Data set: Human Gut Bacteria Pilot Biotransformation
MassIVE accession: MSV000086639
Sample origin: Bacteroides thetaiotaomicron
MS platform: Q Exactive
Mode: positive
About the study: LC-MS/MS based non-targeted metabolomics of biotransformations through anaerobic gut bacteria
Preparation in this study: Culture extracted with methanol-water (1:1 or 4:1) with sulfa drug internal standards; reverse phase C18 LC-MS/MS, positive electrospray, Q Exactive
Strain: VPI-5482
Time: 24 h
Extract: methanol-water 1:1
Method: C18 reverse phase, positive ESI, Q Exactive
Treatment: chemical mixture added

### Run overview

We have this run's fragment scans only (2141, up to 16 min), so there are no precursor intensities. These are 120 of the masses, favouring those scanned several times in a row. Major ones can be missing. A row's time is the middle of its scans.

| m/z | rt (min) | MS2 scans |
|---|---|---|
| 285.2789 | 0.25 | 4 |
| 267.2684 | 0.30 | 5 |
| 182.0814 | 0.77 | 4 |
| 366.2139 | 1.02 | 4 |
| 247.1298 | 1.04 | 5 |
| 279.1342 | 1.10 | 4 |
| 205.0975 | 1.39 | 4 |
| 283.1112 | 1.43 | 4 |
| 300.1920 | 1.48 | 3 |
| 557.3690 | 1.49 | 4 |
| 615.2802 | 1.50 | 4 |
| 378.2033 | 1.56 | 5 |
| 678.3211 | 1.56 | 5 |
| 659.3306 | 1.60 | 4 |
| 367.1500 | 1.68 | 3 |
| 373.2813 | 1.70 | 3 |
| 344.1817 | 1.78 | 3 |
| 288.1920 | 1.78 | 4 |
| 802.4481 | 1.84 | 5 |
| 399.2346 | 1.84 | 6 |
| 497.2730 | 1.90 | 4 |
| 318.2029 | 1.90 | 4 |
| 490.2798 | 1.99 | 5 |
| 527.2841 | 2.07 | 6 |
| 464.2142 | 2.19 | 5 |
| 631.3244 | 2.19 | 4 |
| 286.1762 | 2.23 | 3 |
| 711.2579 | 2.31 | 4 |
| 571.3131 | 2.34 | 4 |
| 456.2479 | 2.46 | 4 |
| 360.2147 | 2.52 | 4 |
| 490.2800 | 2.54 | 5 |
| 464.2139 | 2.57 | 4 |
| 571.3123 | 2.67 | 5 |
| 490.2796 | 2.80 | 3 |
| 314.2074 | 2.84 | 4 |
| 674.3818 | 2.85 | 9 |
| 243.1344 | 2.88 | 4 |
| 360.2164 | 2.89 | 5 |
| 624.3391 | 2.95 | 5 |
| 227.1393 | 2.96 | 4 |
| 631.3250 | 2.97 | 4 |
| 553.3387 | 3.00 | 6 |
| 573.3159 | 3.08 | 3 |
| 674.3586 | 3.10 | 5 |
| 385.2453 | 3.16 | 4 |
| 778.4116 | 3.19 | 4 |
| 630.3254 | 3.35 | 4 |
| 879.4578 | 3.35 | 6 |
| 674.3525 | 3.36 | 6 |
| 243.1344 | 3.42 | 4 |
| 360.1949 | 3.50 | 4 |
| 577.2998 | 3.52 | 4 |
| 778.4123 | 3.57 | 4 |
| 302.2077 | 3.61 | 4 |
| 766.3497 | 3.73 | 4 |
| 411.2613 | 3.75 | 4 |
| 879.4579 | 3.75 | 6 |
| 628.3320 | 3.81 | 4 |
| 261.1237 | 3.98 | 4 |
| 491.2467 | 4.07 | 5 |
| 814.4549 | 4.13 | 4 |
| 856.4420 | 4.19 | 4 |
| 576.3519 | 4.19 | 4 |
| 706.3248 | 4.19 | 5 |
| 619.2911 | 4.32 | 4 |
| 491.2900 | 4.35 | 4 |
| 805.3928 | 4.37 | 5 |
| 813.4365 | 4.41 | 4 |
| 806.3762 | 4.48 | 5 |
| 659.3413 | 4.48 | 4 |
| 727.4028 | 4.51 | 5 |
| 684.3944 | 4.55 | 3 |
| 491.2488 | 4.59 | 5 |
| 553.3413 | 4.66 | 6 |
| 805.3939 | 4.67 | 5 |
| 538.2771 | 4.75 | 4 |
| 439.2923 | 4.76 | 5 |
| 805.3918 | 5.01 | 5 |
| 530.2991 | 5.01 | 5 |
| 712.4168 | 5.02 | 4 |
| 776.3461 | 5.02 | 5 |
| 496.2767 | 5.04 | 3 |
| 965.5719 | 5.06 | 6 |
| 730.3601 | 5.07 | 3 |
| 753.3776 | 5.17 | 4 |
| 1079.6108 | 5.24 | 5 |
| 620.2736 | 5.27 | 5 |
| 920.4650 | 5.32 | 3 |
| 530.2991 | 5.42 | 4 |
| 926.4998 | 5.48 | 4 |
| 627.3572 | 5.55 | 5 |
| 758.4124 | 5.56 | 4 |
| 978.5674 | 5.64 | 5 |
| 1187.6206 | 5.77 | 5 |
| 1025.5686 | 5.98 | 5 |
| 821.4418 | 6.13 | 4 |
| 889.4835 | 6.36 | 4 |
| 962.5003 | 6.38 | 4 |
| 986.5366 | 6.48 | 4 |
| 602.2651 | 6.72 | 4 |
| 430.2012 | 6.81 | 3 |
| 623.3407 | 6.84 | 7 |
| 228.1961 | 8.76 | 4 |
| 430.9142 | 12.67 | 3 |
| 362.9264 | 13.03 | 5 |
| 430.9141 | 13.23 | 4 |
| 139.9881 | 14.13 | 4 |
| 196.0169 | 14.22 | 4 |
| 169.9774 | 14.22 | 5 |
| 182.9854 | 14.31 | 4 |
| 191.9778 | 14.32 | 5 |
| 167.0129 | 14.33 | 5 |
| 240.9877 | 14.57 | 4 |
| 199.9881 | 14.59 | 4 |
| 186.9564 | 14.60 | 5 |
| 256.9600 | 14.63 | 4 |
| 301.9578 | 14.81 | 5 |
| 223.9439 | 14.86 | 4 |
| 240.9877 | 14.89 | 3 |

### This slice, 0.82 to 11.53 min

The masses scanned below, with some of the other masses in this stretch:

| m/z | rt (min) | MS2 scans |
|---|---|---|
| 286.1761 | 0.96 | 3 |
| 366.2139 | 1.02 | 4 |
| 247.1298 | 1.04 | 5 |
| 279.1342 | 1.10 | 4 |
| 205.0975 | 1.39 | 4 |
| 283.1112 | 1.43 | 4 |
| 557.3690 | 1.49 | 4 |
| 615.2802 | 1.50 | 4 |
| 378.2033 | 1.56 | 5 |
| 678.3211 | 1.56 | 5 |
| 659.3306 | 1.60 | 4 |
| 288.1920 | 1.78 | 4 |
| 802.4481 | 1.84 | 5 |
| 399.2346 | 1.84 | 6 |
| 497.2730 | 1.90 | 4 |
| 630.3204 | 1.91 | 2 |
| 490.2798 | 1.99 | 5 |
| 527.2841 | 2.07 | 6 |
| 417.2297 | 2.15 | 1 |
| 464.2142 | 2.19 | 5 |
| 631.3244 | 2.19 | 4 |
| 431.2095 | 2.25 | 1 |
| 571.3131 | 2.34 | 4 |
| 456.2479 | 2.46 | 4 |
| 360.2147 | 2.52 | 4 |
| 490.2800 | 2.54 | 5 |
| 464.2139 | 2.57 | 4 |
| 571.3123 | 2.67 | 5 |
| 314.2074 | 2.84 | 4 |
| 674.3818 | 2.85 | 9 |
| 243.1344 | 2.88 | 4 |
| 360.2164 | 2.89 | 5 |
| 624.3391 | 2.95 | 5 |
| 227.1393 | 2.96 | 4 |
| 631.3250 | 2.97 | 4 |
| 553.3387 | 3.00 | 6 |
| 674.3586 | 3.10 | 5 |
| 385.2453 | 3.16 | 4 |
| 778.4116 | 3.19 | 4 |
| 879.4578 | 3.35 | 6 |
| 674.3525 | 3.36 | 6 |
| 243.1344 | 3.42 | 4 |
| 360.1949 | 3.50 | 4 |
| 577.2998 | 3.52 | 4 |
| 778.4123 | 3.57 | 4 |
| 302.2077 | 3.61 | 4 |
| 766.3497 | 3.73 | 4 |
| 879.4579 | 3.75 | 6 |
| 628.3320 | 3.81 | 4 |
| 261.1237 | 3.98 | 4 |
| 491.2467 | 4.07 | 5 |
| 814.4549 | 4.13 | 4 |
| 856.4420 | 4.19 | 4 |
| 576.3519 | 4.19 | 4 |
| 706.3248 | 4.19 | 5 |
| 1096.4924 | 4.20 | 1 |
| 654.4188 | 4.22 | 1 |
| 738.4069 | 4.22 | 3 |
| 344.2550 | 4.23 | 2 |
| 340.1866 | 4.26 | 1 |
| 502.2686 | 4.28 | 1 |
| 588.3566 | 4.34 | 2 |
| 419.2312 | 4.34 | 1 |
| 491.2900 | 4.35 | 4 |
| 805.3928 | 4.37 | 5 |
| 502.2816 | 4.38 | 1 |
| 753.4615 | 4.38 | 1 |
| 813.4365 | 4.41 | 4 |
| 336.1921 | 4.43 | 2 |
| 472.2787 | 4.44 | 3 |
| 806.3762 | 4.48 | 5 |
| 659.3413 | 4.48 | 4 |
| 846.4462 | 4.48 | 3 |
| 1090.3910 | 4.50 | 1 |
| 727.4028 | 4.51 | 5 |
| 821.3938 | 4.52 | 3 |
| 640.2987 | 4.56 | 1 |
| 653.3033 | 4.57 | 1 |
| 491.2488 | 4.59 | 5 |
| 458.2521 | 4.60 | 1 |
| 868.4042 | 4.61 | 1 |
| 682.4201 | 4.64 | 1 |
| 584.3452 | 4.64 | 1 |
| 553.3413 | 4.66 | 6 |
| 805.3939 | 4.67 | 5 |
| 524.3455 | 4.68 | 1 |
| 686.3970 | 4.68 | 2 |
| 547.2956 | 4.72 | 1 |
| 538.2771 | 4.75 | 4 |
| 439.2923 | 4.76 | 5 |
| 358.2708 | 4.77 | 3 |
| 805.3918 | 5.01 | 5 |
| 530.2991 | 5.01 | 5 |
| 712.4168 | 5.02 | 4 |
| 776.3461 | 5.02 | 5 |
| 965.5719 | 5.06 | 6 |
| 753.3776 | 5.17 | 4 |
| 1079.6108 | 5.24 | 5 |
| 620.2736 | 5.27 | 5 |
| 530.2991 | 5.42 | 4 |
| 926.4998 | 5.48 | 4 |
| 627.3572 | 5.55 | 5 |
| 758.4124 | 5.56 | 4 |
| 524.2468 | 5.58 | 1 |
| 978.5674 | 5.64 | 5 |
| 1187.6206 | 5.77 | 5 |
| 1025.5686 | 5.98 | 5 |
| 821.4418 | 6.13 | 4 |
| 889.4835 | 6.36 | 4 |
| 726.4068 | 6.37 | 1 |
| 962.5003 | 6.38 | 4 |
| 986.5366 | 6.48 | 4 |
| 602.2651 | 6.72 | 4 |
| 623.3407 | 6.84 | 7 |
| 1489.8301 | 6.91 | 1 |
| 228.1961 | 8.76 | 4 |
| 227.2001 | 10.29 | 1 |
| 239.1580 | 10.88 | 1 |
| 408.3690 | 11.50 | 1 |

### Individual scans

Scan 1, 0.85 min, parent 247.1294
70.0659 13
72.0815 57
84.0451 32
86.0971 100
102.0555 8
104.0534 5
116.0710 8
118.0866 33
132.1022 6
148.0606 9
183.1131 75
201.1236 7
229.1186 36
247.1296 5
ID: Ion C10H19N2O5+, likely [M+H]+ of C10H18N2O5; structure open. Class: Carboxylic acids and derivatives.
Structure candidates for C10H18N2O5 [M+H]+, most likely first: H-glu-val-oh, CC(C)C(NC(=O)C(N)CCC(=O)O)C(=O)O: 0.42; gamma-glutamylvaline, CC(C)C(NC(=O)CCC(N)C(=O)O)C(=O)O: 0.11; other: 0.47
Annotated peaks: m/z 70.0659 C4H8N+; m/z 72.0815 C4H10N+; m/z 84.0451 C4H6NO+; m/z 86.0971 C5H12N+; m/z 102.0555 C4H8NO2+; m/z 116.0710 C5H10NO2+; m/z 118.0866 C5H12NO2+; m/z 132.1022 C6H14NO2+; m/z 148.0606 C5H10NO4+; m/z 183.1131 C9H15N2O2+; m/z 201.1236 C9H17N2O3+; m/z 229.1186 C10H17N2O4+; m/z 247.1296 C10H19N2O5+ precursor

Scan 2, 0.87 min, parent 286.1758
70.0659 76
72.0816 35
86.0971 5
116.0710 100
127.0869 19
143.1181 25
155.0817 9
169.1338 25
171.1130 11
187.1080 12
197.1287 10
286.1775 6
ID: Ion C13H24N3O4+, likely [M+H]+ of C13H23N3O4; structure open. Class: Carboxylic acids and derivatives.
Structure candidates for C13H23N3O4 [M+H]+, most likely first: Ala-Val-Pro, CC(N)C(=O)NC(C(=O)N1CCCC1C(=O)O)C(C)C: 0.51; Val-Ala-Pro, CC(NC(=O)C(N)C(C)C)C(=O)N1CCCC1C(=O)O: 0.04; CC(C)CC(N)C(=O)NCC(=O)N1CCCC1C(=O)O: 0.04; other: 0.41
Annotated peaks: m/z 70.0659 C4H8N+; m/z 72.0816 C4H10N+; m/z 86.0971 C5H12N+; m/z 116.0710 C5H10NO2+; m/z 127.0869 C6H11N2O+; m/z 143.1181 C7H15N2O+; m/z 155.0817 C7H11N2O2+; m/z 169.1338 C9H17N2O+; m/z 171.1130 C8H15N2O2+; m/z 187.1080 C8H15N2O3+; m/z 197.1287 C10H17N2O2+; m/z 286.1775 C13H24N3O4+ precursor

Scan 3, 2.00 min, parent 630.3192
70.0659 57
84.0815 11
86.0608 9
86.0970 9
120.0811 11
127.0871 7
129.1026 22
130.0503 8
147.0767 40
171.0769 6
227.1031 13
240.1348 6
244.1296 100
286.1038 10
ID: By mass alone: 171.0769 C7H11N2O3+, 147.0767 C5H11N2O3+, 130.0503 C5H8NO3+, 129.1026 C6H13N2O+, 127.0871 C6H11N2O+, 120.0811 C8H10N+, 86.0970 C5H12N+, 86.0608 C4H8NO+, 84.0815 C5H10N+.

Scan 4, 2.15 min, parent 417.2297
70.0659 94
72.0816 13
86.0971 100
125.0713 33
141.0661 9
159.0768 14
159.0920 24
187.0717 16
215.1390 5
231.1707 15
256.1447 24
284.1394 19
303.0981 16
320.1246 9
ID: By mass alone: 159.0920 C10H11N2+, 159.0768 C6H11N2O3+, 141.0661 C6H9N2O2+, 125.0713 C6H9N2O+, 86.0971 C5H12N+, 72.0816 C4H10N+. Commonly read as 159.0920 (tryptophan immonium), 86.0971 (leucine or isoleucine immonium), though other structures fit.

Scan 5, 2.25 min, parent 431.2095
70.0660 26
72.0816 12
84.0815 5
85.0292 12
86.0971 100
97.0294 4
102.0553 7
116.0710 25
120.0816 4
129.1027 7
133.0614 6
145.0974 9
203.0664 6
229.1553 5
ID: By mass alone: 145.0974 C6H13N2O2+, 129.1027 C6H13N2O+, 116.0710 C5H10NO2+, 102.0553 C4H8NO2+, 86.0971 C5H12N+, 85.0292 C4H5O2+, 84.0815 C5H10N+, 72.0816 C4H10N+. Commonly read as 86.0971 (leucine or isoleucine immonium), though other structures fit.

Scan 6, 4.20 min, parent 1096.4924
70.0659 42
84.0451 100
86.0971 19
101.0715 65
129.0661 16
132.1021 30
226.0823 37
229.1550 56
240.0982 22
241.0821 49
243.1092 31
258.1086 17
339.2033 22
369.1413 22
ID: By mass alone: 132.1021 C6H14NO2+, 129.0661 C5H9N2O2+, 101.0715 C4H9N2O+, 86.0971 C5H12N+, 84.0451 C4H6NO+, 70.0659 C4H8N+. Commonly read as 86.0971 (leucine or isoleucine immonium), 84.0451 (glutamate or glutamine fragment), 70.0659 (proline immonium), though other structures fit.

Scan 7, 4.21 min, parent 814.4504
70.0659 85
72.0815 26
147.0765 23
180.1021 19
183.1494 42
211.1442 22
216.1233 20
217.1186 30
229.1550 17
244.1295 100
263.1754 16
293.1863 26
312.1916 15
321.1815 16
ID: By mass alone: 147.0765 C5H11N2O3+, 72.0815 C4H10N+, 70.0659 C4H8N+. Commonly read as 70.0659 (proline immonium), though other structures fit.

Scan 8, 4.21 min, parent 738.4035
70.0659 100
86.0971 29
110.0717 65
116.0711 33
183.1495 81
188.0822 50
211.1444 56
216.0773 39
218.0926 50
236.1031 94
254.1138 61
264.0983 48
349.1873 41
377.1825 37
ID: By mass alone: 116.0711 C5H10NO2+, 110.0717 C5H8N3+, 86.0971 C5H12N+, 70.0659 C4H8N+. Commonly read as 110.0717 (histidine immonium), 86.0971 (leucine or isoleucine immonium), 70.0659 (proline immonium), though other structures fit.

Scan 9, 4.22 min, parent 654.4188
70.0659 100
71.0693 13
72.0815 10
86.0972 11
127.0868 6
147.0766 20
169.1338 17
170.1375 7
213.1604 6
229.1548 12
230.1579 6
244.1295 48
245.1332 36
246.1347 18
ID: By mass alone: 169.1338 C9H17N2O+, 147.0766 C5H11N2O3+, 127.0868 C6H11N2O+, 86.0972 C5H12N+, 72.0815 C4H10N+, 70.0659 C4H8N+. Commonly read as 70.0659 (proline immonium), though other structures fit.

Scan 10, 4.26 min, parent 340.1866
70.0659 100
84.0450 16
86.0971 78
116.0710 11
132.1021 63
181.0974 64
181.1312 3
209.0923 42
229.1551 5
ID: [M+H]+ of C16H25N3O5; a weak lead is CCC(C)C(NC(=O)C1CCC(=O)N1)C(=O)N1CCCC1C(=O)O or something close to it.
Structure candidates for C16H25N3O5 [M+H]+, most likely first: CCC(C)C(NC(=O)C1CCC(=O)N1)C(=O)N1CCCC1C(=O)O: 0.06; CC(C)CC(NC(=O)C1CCCN1C(=O)C1CCC(=O)N1)C(=O)O (in silico): 0.03; CCC(C)C(NC(=O)C1CCCN1C(=O)C1CCC(=O)N1)C(=O)O (in silico): 0.03; other: 0.88
Annotated peaks: m/z 70.0659 C4H8N+; m/z 84.0450 C4H6NO+; m/z 86.0971 C5H12N+; m/z 116.0710 C5H10NO2+; m/z 132.1021 C6H14NO2+; m/z 181.0974 C9H13N2O2+; m/z 209.0923 C10H13N2O3+; m/z 229.1551 C11H21N2O3+

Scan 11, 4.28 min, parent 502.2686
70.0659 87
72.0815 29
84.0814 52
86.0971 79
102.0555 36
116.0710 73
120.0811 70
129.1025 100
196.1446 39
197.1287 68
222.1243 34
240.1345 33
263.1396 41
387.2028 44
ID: Ion C25H36N5O6+, likely [M+H]+ of C25H35N5O6; structure open. A better scan would help confirm this.
Structure candidates for C25H35N5O6 [M+H]+, most likely first: NCCCCC(NC(=O)C1CCC(=O)N1)C(=O)NC(Cc1ccccc1)C(=O)N1CCCC1C(=O)O (in silico): 0.14; other: 0.86
Annotated peaks: m/z 70.0659 C4H8N+; m/z 72.0815 C4H10N+; m/z 84.0814 C5H10N+; m/z 86.0971 C5H12N+; m/z 102.0555 C4H8NO2+; m/z 116.0710 C5H10NO2+; m/z 120.0811 C8H10N+; m/z 129.1025 C6H13N2O+; m/z 196.1446 C10H18N3O+; m/z 197.1287 C10H17N2O2+; m/z 222.1243 C11H16N3O2+; m/z 240.1345 C11H18N3O3+; m/z 263.1396 C14H19N2O3+; m/z 387.2028 C20H27N4O4+

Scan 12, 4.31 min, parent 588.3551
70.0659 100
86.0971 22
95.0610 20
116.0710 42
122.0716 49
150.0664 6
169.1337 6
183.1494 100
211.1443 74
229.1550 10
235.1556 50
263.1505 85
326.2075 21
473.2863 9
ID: Formula candidates: C34H46N5O4+, score 0.09. By mass alone: 169.1337 C9H17N2O+, 122.0716 C6H8N3+, 116.0710 C5H10NO2+, 95.0610 C5H7N2+, 86.0971 C5H12N+, 70.0659 C4H8N+. Commonly read as 86.0971 (leucine or isoleucine immonium), 70.0659 (proline immonium), though other structures fit.

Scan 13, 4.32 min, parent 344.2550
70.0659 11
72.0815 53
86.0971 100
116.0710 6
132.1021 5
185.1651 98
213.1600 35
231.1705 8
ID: Ion C17H34N3O4+, likely [M+H]+ of C17H33N3O4; structure open. Class: Polypeptides.
Structure candidates for C17H33N3O4 [M+H]+, most likely first: Val-Ile-Ile, CCC(C)C(NC(=O)C(NC(=O)C(N)C(C)C)C(C)CC)C(=O)O: 0.06; Val-Ile-Leu, CCC(C)C(NC(=O)C(N)C(C)C)C(=O)NC(CC(C)C)C(=O)O: 0.04; Val-Leu-Ile, CCC(C)C(NC(=O)C(CC(C)C)NC(=O)C(N)C(C)C)C(=O)O: 0.03; other: 0.87
Annotated peaks: m/z 70.0659 C4H8N+; m/z 72.0815 C4H10N+; m/z 86.0971 C5H12N+; m/z 116.0710 C5H10NO2+; m/z 132.1021 C6H14NO2+; m/z 185.1651 C10H21N2O+; m/z 213.1600 C11H21N2O2+; m/z 231.1705 C11H23N2O3+

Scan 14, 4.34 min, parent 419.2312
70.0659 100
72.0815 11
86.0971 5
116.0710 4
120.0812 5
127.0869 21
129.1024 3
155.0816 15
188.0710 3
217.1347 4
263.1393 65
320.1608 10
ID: By mass alone: 155.0816 C7H11N2O2+, 127.0869 C6H11N2O+, 120.0812 C8H10N+, 72.0815 C4H10N+, 70.0659 C4H8N+. Commonly read as 70.0659 (proline immonium), though other structures fit.

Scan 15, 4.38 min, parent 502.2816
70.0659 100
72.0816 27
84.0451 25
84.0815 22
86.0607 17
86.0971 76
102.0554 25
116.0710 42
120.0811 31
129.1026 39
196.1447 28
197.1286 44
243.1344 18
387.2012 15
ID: Formula candidates: C29H36N5O3+, score 0.21. By mass alone: 129.1026 C6H13N2O+, 120.0811 C8H10N+, 116.0710 C5H10NO2+, 102.0554 C4H8NO2+, 86.0971 C5H12N+, 86.0607 C4H8NO+, 84.0815 C5H10N+, 84.0451 C4H6NO+, 72.0816 C4H10N+, 70.0659 C4H8N+. Commonly read as 120.0811 (phenylalanine immonium), 86.0971 (leucine or isoleucine immonium), 84.0815 (lysine or pipecolate immonium), though other structures fit.

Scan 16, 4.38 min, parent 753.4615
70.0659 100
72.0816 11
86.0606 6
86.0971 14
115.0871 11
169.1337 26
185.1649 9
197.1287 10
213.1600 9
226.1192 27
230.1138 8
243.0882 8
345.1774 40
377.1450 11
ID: By mass alone: 169.1337 C9H17N2O+, 115.0871 C5H11N2O+, 86.0971 C5H12N+, 86.0606 C4H8NO+, 70.0659 C4H8N+. Commonly read as 70.0659 (proline immonium), though other structures fit.

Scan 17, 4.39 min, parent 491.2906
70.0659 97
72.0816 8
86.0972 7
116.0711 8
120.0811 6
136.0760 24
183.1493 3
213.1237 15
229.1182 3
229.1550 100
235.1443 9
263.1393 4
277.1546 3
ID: By mass alone: 136.0760 C8H10NO+, 120.0811 C8H10N+, 116.0711 C5H10NO2+, 86.0972 C5H12N+, 72.0816 C4H10N+. Commonly read as 136.0760 (tyrosine immonium), though other structures fit.

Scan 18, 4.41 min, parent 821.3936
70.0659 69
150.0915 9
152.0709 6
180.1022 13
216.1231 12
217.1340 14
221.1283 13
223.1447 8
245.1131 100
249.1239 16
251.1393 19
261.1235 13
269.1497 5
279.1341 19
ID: Best ion formula, uncertain: C38H57N6O14+.
Annotated peaks: m/z 70.0659 C4H8N+; m/z 150.0915 C9H12NO+; m/z 152.0709 C8H10NO2+; m/z 180.1022 C10H14NO2+; m/z 216.1231 C10H18NO4+; m/z 217.1340 C13H17N2O+; m/z 221.1283 C12H17N2O2+; m/z 223.1447 C12H19N2O2+; m/z 245.1131 C10H17N2O5+; m/z 249.1239 C13H17N2O3+; m/z 251.1393 C13H19N2O3+; m/z 261.1235 C14H17N2O3+; m/z 269.1497 C13H21N2O4+; m/z 279.1341 C14H19N2O4+

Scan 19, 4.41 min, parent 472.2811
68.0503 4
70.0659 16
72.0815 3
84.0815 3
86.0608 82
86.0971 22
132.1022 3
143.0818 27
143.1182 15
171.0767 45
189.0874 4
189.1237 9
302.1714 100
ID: Formula candidates: C26H38N3O5+, score 0.32. By mass alone: 171.0767 C7H11N2O3+, 143.1182 C7H15N2O+, 143.0818 C6H11N2O2+, 86.0971 C5H12N+, 86.0608 C4H8NO+. Commonly read as 86.0971 (leucine or isoleucine immonium), though other structures fit.

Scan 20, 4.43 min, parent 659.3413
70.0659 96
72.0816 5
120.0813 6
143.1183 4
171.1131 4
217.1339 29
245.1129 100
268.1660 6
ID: [M+H]+ of C32H46N6O9; probably CC(NC(=O)C(N)C(C)C)C(=O)N1CCCC1C(=O)NC(Cc1ccccc1)C(=O)N1CCCC1C(=O)NC(CCC(=O)O)C(=O)O or a near isomer. Class: Carboxylic acids and derivatives.
Annotated peaks: m/z 70.0659 C4H8N+; m/z 72.0816 C4H10N+; m/z 120.0813 C8H10N+; m/z 171.1131 C8H15N2O2+; m/z 217.1339 C13H17N2O+; m/z 268.1660 C13H22N3O3+

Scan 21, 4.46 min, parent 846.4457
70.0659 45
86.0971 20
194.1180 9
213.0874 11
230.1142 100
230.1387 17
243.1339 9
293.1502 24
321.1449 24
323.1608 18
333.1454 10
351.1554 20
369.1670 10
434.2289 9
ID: By mass alone: 86.0971 C5H12N+, 70.0659 C4H8N+. Commonly read as 86.0971 (leucine or isoleucine immonium), 70.0659 (proline immonium), though other structures fit.

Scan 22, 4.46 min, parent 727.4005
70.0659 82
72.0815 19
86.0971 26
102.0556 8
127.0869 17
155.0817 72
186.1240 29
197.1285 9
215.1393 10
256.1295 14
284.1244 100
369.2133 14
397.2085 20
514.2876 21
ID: Best ion formula, uncertain: C32H55N8O11+.
Annotated peaks: m/z 70.0659 C4H8N+; m/z 72.0815 C4H10N+; m/z 86.0971 C5H12N+; m/z 102.0556 C4H8NO2+; m/z 127.0869 C6H11N2O+; m/z 155.0817 C7H11N2O2+; m/z 186.1240 C8H16N3O2+; m/z 197.1285 C10H17N2O2+; m/z 215.1393 C10H19N2O3+; m/z 256.1295 C11H18N3O4+; m/z 284.1244 C12H18N3O5+; m/z 514.2876 C23H40N5O8+

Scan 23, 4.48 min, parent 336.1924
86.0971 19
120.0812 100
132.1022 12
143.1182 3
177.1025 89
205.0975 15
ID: Ion C17H26N3O4+, likely [M+H]+ of C17H25N3O4; structure open.
Structure candidates for C17H25N3O4 [M+H]+, most likely first: Gly-Phe-Leu, CC(C)CC(NC(=O)C(Cc1ccccc1)NC(=O)CN)C(=O)O: 0.20; Gly-Phe-Ile, CCC(C)C(NC(=O)C(Cc1ccccc1)NC(=O)CN)C(=O)O: 0.06; Phe-Gly-Leu, CC(C)CC(NC(=O)CNC(=O)C(N)Cc1ccccc1)C(=O)O: 0.03; other: 0.71
Annotated peaks: m/z 86.0971 C5H12N+; m/z 120.0812 C8H10N+; m/z 132.1022 C6H14NO2+; m/z 177.1025 C10H13N2O+; m/z 205.0975 C11H13N2O2+

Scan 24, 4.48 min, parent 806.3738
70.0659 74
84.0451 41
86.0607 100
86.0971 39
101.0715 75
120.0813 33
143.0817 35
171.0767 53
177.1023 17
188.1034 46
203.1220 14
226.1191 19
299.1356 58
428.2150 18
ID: By mass alone: 171.0767 C7H11N2O3+, 143.0817 C6H11N2O2+, 120.0813 C8H10N+, 101.0715 C4H9N2O+, 86.0971 C5H12N+, 86.0607 C4H8NO+, 84.0451 C4H6NO+. Commonly read as 120.0813 (phenylalanine immonium), 86.0971 (leucine or isoleucine immonium), 84.0451 (glutamate or glutamine fragment), though other structures fit.

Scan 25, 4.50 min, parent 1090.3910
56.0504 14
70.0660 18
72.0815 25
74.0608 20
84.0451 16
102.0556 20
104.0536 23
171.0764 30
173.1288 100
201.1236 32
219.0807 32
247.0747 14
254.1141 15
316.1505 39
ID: By mass alone: 173.1288 C8H17N2O2+, 171.0764 C7H11N2O3+, 102.0556 C4H8NO2+, 84.0451 C4H6NO+, 74.0608 C3H8NO+, 72.0815 C4H10N+. Commonly read as 84.0451 (glutamate or glutamine fragment), though other structures fit.

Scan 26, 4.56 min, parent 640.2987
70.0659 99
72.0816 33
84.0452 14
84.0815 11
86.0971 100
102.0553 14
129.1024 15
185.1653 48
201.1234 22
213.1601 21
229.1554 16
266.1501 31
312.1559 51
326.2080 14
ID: Ion C25H47N5O12P+, likely [M+H]+ of C25H46N5O12P; structure open.
Annotated peaks: m/z 70.0659 C4H8N+; m/z 72.0816 C4H10N+; m/z 84.0452 C4H6NO+; m/z 84.0815 C5H10N+; m/z 86.0971 C5H12N+; m/z 102.0553 C4H8NO2+; m/z 129.1024 C6H13N2O+; m/z 185.1653 C10H21N2O+; m/z 201.1234 C9H17N2O3+; m/z 213.1601 C11H21N2O2+; m/z 229.1554 C11H21N2O3+; m/z 266.1501 C13H20N3O3+; m/z 312.1559 C14H22N3O5+; m/z 326.2080 C16H28N3O4+

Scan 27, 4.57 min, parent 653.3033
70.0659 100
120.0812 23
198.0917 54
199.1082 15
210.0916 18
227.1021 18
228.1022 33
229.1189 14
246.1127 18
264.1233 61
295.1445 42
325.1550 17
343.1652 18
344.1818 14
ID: Ion C30H45N4O12+, likely [M+H]+ of C30H44N4O12; structure open. Class: Carboxylic acids and derivatives.
Structure candidates for C30H44N4O12 [M+H]+, most likely first: CC(C)C(NC(=O)C(CCC(=O)O)NC(=O)C1CCCN1C(=O)C(Cc1ccccc1)NCC(=O)C(O)C(O)C(O)CO)C(=O)O (in silico): 0.12; other: 0.88
Annotated peaks: m/z 70.0659 C4H8N+; m/z 120.0812 C8H10N+; m/z 198.0917 C13H12NO+; m/z 199.1082 C9H15N2O3+; m/z 210.0916 C14H12NO+; m/z 228.1022 C14H14NO2+; m/z 229.1189 C10H17N2O4+; m/z 246.1127 C14H16NO3+; m/z 264.1233 C14H18NO4+; m/z 295.1445 C18H19N2O2+; m/z 325.1550 C19H21N2O3+; m/z 343.1652 C19H23N2O4+; m/z 344.1818 C15H26N3O6+

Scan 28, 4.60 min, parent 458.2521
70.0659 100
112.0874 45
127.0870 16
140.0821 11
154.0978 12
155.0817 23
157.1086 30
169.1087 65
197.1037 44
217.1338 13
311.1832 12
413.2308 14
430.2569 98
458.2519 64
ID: Best ion formula, uncertain: C22H32N7O4+. Class: Carboxylic acids and derivatives.
Structure candidates for C22H31N7O4 [M+H]+, most likely first: N=C(N)NCCCC1NC(=O)CNC(=O)C2CCCN2C(=O)C(Cc2ccccc2)NC1=O (in silico): 0.08; N=C(N)NCCCC1NC(=O)C(Cc2ccccc2)NC(=O)C2CCCN2C(=O)CNC1=O (in silico): 0.04; other: 0.88
Annotated peaks: m/z 70.0659 C4H8N+; m/z 112.0874 C5H10N3+; m/z 127.0870 C6H11N2O+; m/z 140.0821 C6H10N3O+; m/z 154.0978 C7H12N3O+; m/z 155.0817 C7H11N2O2+; m/z 157.1086 C6H13N4O+; m/z 169.1087 C7H13N4O+; m/z 197.1037 C8H13N4O2+; m/z 217.1338 C13H17N2O+; m/z 311.1832 C13H23N6O3+; m/z 413.2308 C21H29N6O3+; m/z 430.2569 C21H32N7O3+; m/z 458.2519 C22H32N7O4+ precursor

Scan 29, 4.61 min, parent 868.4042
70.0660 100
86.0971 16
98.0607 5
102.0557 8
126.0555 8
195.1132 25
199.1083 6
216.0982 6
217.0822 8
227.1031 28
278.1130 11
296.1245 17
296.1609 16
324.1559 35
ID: Ion C37H58N9O15+, likely [M+H]+ of C37H57N9O15; structure open. Class: Polypeptides.
Annotated peaks: m/z 70.0660 C4H8N+; m/z 86.0971 C5H12N+; m/z 98.0607 C5H8NO+; m/z 102.0557 C4H8NO2+; m/z 126.0555 C6H8NO2+; m/z 195.1132 C10H15N2O2+; m/z 199.1083 C9H15N2O3+; m/z 216.0982 C8H14N3O4+; m/z 217.0822 C8H13N2O5+; m/z 227.1031 C10H15N2O4+; m/z 278.1130 C11H14N6O3+•; m/z 296.1245 C13H18N3O5+; m/z 296.1609 C14H22N3O4+; m/z 324.1559 C15H22N3O5+

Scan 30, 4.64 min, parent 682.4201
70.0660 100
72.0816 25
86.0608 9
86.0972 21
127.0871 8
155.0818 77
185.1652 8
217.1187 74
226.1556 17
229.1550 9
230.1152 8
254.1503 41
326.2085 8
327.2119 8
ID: By mass alone: 155.0818 C7H11N2O2+, 127.0871 C6H11N2O+, 86.0972 C5H12N+, 86.0608 C4H8NO+. Commonly read as 86.0972 (leucine or isoleucine immonium), though other structures fit.

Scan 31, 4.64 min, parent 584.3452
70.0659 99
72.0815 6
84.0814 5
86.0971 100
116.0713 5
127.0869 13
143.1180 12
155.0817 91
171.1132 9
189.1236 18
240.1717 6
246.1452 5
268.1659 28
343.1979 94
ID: By mass alone: 171.1132 C8H15N2O2+, 155.0817 C7H11N2O2+, 143.1180 C7H15N2O+, 127.0869 C6H11N2O+, 116.0713 C5H10NO2+, 86.0971 C5H12N+, 72.0815 C4H10N+. Commonly read as 86.0971 (leucine or isoleucine immonium), though other structures fit.

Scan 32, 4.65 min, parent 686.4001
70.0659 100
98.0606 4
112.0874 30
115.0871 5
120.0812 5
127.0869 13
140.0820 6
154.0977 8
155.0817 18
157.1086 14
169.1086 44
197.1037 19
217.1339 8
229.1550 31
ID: [M+H]+ of C33H51N9O7; a weak lead is CCC(C)C(NC(=O)C1CCCN1C(=O)C(Cc1ccccc1)NC(=O)C1CCCN1C(=O)CNC(=O)C(N)CCCNC(=N)N)C(=O)O or something close to it. Class: Polypeptides.
Annotated peaks: m/z 70.0659 C4H8N+; m/z 112.0874 C5H10N3+; m/z 115.0871 C5H11N2O+; m/z 120.0812 C8H10N+; m/z 127.0869 C6H11N2O+; m/z 140.0820 C6H10N3O+; m/z 154.0977 C7H12N3O+; m/z 155.0817 C7H11N2O2+; m/z 157.1086 C6H13N4O+; m/z 169.1086 C7H13N4O+; m/z 197.1037 C8H13N4O2+; m/z 217.1339 C13H17N2O+; m/z 229.1550 C11H21N2O3+

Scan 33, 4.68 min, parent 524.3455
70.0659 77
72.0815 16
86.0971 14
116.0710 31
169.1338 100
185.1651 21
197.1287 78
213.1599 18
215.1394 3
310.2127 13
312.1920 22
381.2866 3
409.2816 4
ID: [M+H]+ of C26H45N5O6; a weak lead is CC(C)CC(NC(=O)C(N)C(C)C)C(=O)N1CCCC1C(=O)NC(C(=O)N1CCCC1C(=O)O)C(C)C or something close to it. Class: Polypeptides.
Annotated peaks: m/z 70.0659 C4H8N+; m/z 72.0815 C4H10N+; m/z 86.0971 C5H12N+; m/z 116.0710 C5H10NO2+; m/z 169.1338 C9H17N2O+; m/z 185.1651 C10H21N2O+; m/z 197.1287 C10H17N2O2+; m/z 213.1599 C11H21N2O2+; m/z 310.2127 C16H28N3O3+; m/z 312.1920 C15H26N3O4+; m/z 409.2816 C21H37N4O4+

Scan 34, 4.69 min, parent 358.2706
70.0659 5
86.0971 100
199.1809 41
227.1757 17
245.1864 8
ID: Ion C18H36N3O4+, likely [M+H]+ of C18H35N3O4; structure open.
Structure candidates for C18H35N3O4 [M+H]+, most likely first: Leu-leu-leu, CC(C)CC(N)C(=O)NC(CC(C)C)C(=O)NC(CC(C)C)C(=O)O: 0.15; Ile-Ile-Ile, CCC(C)C(N)C(=O)NC(C(=O)NC(C(=O)O)C(C)CC)C(C)CC: 0.04; other: 0.81
Annotated peaks: m/z 70.0659 C4H8N+; m/z 86.0971 C5H12N+; m/z 199.1809 C11H23N2O+; m/z 227.1757 C12H23N2O2+; m/z 245.1864 C12H25N2O3+

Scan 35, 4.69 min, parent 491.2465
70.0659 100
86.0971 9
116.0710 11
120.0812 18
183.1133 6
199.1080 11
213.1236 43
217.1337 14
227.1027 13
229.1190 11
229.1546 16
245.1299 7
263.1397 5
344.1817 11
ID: By mass alone: 120.0812 C8H10N+, 116.0710 C5H10NO2+, 86.0971 C5H12N+, 70.0659 C4H8N+. Commonly read as 120.0812 (phenylalanine immonium), 70.0659 (proline immonium), though other structures fit.

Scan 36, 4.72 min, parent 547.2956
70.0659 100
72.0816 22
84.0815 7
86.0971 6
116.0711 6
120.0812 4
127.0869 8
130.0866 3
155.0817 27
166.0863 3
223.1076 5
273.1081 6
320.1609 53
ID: By mass alone: 155.0817 C7H11N2O2+, 127.0869 C6H11N2O+, 116.0711 C5H10NO2+, 86.0971 C5H12N+, 84.0815 C5H10N+, 72.0816 C4H10N+, 70.0659 C4H8N+. Commonly read as 70.0659 (proline immonium), though other structures fit.

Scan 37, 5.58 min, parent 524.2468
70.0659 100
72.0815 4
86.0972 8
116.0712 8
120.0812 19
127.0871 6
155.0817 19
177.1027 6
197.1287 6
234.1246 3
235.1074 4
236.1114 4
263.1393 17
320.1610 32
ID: By mass alone: 155.0817 C7H11N2O2+, 127.0871 C6H11N2O+, 120.0812 C8H10N+, 116.0712 C5H10NO2+, 86.0972 C5H12N+, 70.0659 C4H8N+. Commonly read as 120.0812 (phenylalanine immonium), 70.0659 (proline immonium), though other structures fit.

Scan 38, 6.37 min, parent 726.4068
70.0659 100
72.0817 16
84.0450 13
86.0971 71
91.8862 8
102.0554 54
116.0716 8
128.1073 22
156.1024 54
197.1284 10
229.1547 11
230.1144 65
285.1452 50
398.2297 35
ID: By mass alone: 156.1024 C8H14NO2+, 128.1073 C7H14NO+, 102.0554 C4H8NO2+, 86.0971 C5H12N+, 84.0450 C4H6NO+. Commonly read as 86.0971 (leucine or isoleucine immonium), though other structures fit.

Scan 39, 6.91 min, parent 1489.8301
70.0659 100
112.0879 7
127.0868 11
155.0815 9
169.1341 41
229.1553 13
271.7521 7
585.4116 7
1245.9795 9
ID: By mass alone: 169.1341 C9H17N2O+, 127.0868 C6H11N2O+, 70.0659 C4H8N+. Commonly read as 70.0659 (proline immonium), though other structures fit.

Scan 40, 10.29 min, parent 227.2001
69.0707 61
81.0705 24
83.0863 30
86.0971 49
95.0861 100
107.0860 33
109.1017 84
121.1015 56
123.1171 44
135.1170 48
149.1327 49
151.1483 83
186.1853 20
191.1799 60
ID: Precursor loses 2 H2O to 191.1799. By mass alone: 151.1483 C11H19+, 123.1171 C9H15+, 109.1017 C8H13+, 95.0861 C7H11+, 83.0863 C6H11+, 81.0705 C6H9+.

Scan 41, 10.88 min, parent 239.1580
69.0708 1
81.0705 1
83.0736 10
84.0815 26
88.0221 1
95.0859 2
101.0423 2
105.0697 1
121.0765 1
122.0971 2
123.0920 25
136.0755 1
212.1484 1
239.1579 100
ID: Formula candidates: C13H23N2S+, score 0.71. If right, neutral C13H22N2S, [M+H]+. If C13H23N2S+: assigned ions: 123.0920 C7H11N2+, 122.0971 C8H12N+, 105.0697 C8H9+, 101.0423 C5H9S+, 95.0859 C7H11+, 88.0221 C3H6NS+, 84.0815 C5H10N+.

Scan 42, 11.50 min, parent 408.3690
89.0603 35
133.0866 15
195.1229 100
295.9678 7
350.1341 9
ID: Ion C22H50NO5+, likely [M+NH4]+ of C22H46O5; structure open. Class: Organooxygen compounds.
Structure candidates for C22H46O5 [M+NH4]+, most likely first: 2-[2-[2-(2-tetradecoxyethoxy)ethoxy]ethoxy]ethanol, CCCCCCCCCCCCCCOCCOCCOCCOCCO: 0.30; CCCCCCCCCCCCC(C)OCCOCCOCCOCCO (in silico): 0.03; other: 0.67
Annotated peaks: m/z 195.1229 C8H19O5+

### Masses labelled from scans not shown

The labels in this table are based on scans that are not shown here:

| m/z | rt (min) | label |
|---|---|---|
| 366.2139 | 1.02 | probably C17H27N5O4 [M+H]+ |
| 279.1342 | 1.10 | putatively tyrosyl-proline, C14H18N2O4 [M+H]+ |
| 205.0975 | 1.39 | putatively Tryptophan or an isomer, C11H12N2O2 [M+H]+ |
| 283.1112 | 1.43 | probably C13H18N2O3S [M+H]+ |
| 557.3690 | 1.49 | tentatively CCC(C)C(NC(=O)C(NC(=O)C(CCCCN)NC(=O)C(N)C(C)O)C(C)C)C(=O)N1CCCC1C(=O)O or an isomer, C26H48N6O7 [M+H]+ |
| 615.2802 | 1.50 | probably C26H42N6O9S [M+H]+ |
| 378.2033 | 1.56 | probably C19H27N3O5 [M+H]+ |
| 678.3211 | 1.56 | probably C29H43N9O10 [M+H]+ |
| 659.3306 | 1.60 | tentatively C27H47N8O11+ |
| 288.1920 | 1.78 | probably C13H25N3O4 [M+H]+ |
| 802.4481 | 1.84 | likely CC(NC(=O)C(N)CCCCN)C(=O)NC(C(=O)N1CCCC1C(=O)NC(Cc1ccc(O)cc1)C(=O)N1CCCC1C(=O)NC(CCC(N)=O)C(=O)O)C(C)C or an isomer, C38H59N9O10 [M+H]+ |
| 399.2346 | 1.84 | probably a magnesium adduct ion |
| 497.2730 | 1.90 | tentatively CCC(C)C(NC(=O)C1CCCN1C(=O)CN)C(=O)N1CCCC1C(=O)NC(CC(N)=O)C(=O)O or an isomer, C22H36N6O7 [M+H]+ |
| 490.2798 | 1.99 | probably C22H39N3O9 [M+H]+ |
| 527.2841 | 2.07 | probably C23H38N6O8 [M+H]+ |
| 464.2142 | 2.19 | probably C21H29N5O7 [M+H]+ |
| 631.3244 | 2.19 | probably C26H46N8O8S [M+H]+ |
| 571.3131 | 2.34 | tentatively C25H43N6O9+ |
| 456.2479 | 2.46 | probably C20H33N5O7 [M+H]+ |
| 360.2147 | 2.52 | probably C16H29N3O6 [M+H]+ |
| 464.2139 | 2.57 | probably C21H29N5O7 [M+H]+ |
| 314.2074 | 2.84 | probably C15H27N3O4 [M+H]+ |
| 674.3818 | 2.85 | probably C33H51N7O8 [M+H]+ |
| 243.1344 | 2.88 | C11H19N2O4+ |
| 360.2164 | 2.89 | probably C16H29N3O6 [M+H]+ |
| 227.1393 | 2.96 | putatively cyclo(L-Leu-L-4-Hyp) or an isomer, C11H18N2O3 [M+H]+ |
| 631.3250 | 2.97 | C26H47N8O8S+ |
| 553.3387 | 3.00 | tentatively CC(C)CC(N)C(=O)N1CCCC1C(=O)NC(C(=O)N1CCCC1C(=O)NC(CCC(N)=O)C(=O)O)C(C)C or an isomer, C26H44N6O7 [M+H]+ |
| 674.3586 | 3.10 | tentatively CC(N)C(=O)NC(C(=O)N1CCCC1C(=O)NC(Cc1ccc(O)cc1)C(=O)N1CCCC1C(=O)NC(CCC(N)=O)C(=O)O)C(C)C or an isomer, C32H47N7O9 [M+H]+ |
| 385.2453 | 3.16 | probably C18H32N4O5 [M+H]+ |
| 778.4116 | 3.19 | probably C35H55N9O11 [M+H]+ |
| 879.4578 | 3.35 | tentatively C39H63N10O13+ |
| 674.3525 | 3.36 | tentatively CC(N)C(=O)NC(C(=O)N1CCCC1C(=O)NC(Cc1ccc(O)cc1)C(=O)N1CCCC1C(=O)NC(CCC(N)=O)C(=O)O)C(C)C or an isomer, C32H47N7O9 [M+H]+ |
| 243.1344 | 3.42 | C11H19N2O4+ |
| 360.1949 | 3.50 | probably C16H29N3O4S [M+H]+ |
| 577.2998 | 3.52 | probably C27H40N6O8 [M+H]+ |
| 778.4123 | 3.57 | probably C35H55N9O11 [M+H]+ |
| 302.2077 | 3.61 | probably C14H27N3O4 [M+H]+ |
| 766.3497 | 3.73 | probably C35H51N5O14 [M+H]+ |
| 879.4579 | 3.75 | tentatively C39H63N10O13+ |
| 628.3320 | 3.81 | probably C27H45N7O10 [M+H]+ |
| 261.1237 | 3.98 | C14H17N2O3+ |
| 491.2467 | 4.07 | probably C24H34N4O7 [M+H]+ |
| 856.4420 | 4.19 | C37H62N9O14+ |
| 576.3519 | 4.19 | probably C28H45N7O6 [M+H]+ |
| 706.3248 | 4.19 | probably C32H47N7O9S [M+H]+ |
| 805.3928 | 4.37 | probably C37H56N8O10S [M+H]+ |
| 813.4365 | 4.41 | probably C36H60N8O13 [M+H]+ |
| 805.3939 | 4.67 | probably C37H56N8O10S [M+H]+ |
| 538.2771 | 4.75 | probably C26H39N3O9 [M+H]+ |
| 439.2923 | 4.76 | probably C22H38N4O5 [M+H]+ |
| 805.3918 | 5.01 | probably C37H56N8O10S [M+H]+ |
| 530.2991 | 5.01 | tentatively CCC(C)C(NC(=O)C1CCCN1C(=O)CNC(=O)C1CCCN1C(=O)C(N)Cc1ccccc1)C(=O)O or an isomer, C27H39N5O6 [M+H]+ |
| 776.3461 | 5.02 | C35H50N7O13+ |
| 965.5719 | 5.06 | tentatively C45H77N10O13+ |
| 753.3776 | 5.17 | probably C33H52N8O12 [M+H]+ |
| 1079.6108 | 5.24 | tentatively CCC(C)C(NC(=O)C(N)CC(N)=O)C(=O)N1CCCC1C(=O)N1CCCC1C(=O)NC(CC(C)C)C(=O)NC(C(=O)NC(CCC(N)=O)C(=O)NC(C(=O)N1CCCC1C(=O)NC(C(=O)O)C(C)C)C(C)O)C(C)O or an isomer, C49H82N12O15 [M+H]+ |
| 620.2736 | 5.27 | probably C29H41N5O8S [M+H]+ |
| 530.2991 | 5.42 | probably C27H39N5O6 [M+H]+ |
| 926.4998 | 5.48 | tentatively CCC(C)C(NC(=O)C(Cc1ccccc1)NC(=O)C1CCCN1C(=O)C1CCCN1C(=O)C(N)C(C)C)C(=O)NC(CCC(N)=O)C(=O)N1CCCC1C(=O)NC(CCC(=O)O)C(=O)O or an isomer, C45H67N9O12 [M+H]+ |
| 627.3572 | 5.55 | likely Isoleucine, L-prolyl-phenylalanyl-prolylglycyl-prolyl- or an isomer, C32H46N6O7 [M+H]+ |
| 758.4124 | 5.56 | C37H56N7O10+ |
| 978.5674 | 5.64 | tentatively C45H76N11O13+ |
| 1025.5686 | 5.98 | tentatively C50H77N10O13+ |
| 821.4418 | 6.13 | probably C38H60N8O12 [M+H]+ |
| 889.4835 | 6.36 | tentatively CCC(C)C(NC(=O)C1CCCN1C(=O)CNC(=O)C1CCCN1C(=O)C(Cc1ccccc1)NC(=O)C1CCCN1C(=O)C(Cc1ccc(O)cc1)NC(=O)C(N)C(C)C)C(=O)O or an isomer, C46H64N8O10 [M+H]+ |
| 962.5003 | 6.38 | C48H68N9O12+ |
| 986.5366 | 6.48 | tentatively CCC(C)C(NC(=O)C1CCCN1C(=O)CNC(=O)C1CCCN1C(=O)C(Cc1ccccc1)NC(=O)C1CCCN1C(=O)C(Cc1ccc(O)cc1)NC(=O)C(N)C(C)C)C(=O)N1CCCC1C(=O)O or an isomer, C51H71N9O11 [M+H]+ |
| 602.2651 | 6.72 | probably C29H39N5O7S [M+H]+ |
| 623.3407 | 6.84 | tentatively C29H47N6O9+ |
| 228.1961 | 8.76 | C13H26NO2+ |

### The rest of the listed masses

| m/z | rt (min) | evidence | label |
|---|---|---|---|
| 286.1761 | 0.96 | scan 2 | probably C13H23N3O4 [M+H]+ |
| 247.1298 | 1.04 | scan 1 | probably C10H18N2O5 [M+H]+ |
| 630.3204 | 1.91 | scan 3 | unknown |
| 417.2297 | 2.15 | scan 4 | unknown |
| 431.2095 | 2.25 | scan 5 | unknown |
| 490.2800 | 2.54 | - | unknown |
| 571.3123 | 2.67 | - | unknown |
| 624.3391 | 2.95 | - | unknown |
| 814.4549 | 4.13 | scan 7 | unknown |
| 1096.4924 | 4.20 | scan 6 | unknown |
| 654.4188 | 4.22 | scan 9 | unknown |
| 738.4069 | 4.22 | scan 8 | unknown |
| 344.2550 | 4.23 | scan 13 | probably C17H33N3O4 [M+H]+ |
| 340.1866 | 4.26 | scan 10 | tentatively CCC(C)C(NC(=O)C1CCC(=O)N1)C(=O)N1CCCC1C(=O)O or an isomer, C16H25N3O5 [M+H]+ |
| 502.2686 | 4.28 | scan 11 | probably C25H35N5O6 [M+H]+ |
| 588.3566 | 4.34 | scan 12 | unknown |
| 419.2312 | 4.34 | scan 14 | unknown |
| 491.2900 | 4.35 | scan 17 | unknown |
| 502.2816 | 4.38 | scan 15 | unknown |
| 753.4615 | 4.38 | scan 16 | unknown |
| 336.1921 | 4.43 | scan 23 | probably C17H25N3O4 [M+H]+ |
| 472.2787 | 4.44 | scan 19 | unknown |
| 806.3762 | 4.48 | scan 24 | unknown |
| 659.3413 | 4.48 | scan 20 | likely CC(NC(=O)C(N)C(C)C)C(=O)N1CCCC1C(=O)NC(Cc1ccccc1)C(=O)N1CCCC1C(=O)NC(CCC(=O)O)C(=O)O or an isomer, C32H46N6O9 [M+H]+ |
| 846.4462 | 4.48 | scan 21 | unknown |
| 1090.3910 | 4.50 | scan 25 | unknown |
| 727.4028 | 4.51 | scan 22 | tentatively C32H55N8O11+ |
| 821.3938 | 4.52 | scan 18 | tentatively C38H57N6O14+ |
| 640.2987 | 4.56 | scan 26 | probably C25H46N5O12P [M+H]+ |
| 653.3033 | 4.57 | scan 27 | probably C30H44N4O12 [M+H]+ |
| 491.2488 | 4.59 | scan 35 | unknown |
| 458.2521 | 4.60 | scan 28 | tentatively C22H32N7O4+ |
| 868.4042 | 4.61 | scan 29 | probably C37H57N9O15 [M+H]+ |
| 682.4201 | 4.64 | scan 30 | unknown |
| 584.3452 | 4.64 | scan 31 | unknown |
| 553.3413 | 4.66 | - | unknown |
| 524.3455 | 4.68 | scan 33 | tentatively CC(C)CC(NC(=O)C(N)C(C)C)C(=O)N1CCCC1C(=O)NC(C(=O)N1CCCC1C(=O)O)C(C)C or an isomer, C26H45N5O6 [M+H]+ |
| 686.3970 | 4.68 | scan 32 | tentatively CCC(C)C(NC(=O)C1CCCN1C(=O)C(Cc1ccccc1)NC(=O)C1CCCN1C(=O)CNC(=O)C(N)CCCNC(=N)N)C(=O)O or an isomer, C33H51N9O7 [M+H]+ |
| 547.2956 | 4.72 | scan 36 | unknown |
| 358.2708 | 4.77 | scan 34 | probably C18H35N3O4 [M+H]+ |
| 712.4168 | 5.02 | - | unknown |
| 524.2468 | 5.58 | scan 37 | unknown |
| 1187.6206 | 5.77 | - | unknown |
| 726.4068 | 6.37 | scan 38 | unknown |
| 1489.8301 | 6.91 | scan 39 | unknown |
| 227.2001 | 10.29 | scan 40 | unknown |
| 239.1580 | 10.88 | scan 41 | unknown |
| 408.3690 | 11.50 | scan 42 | probably C22H46O5 [M+NH4]+ |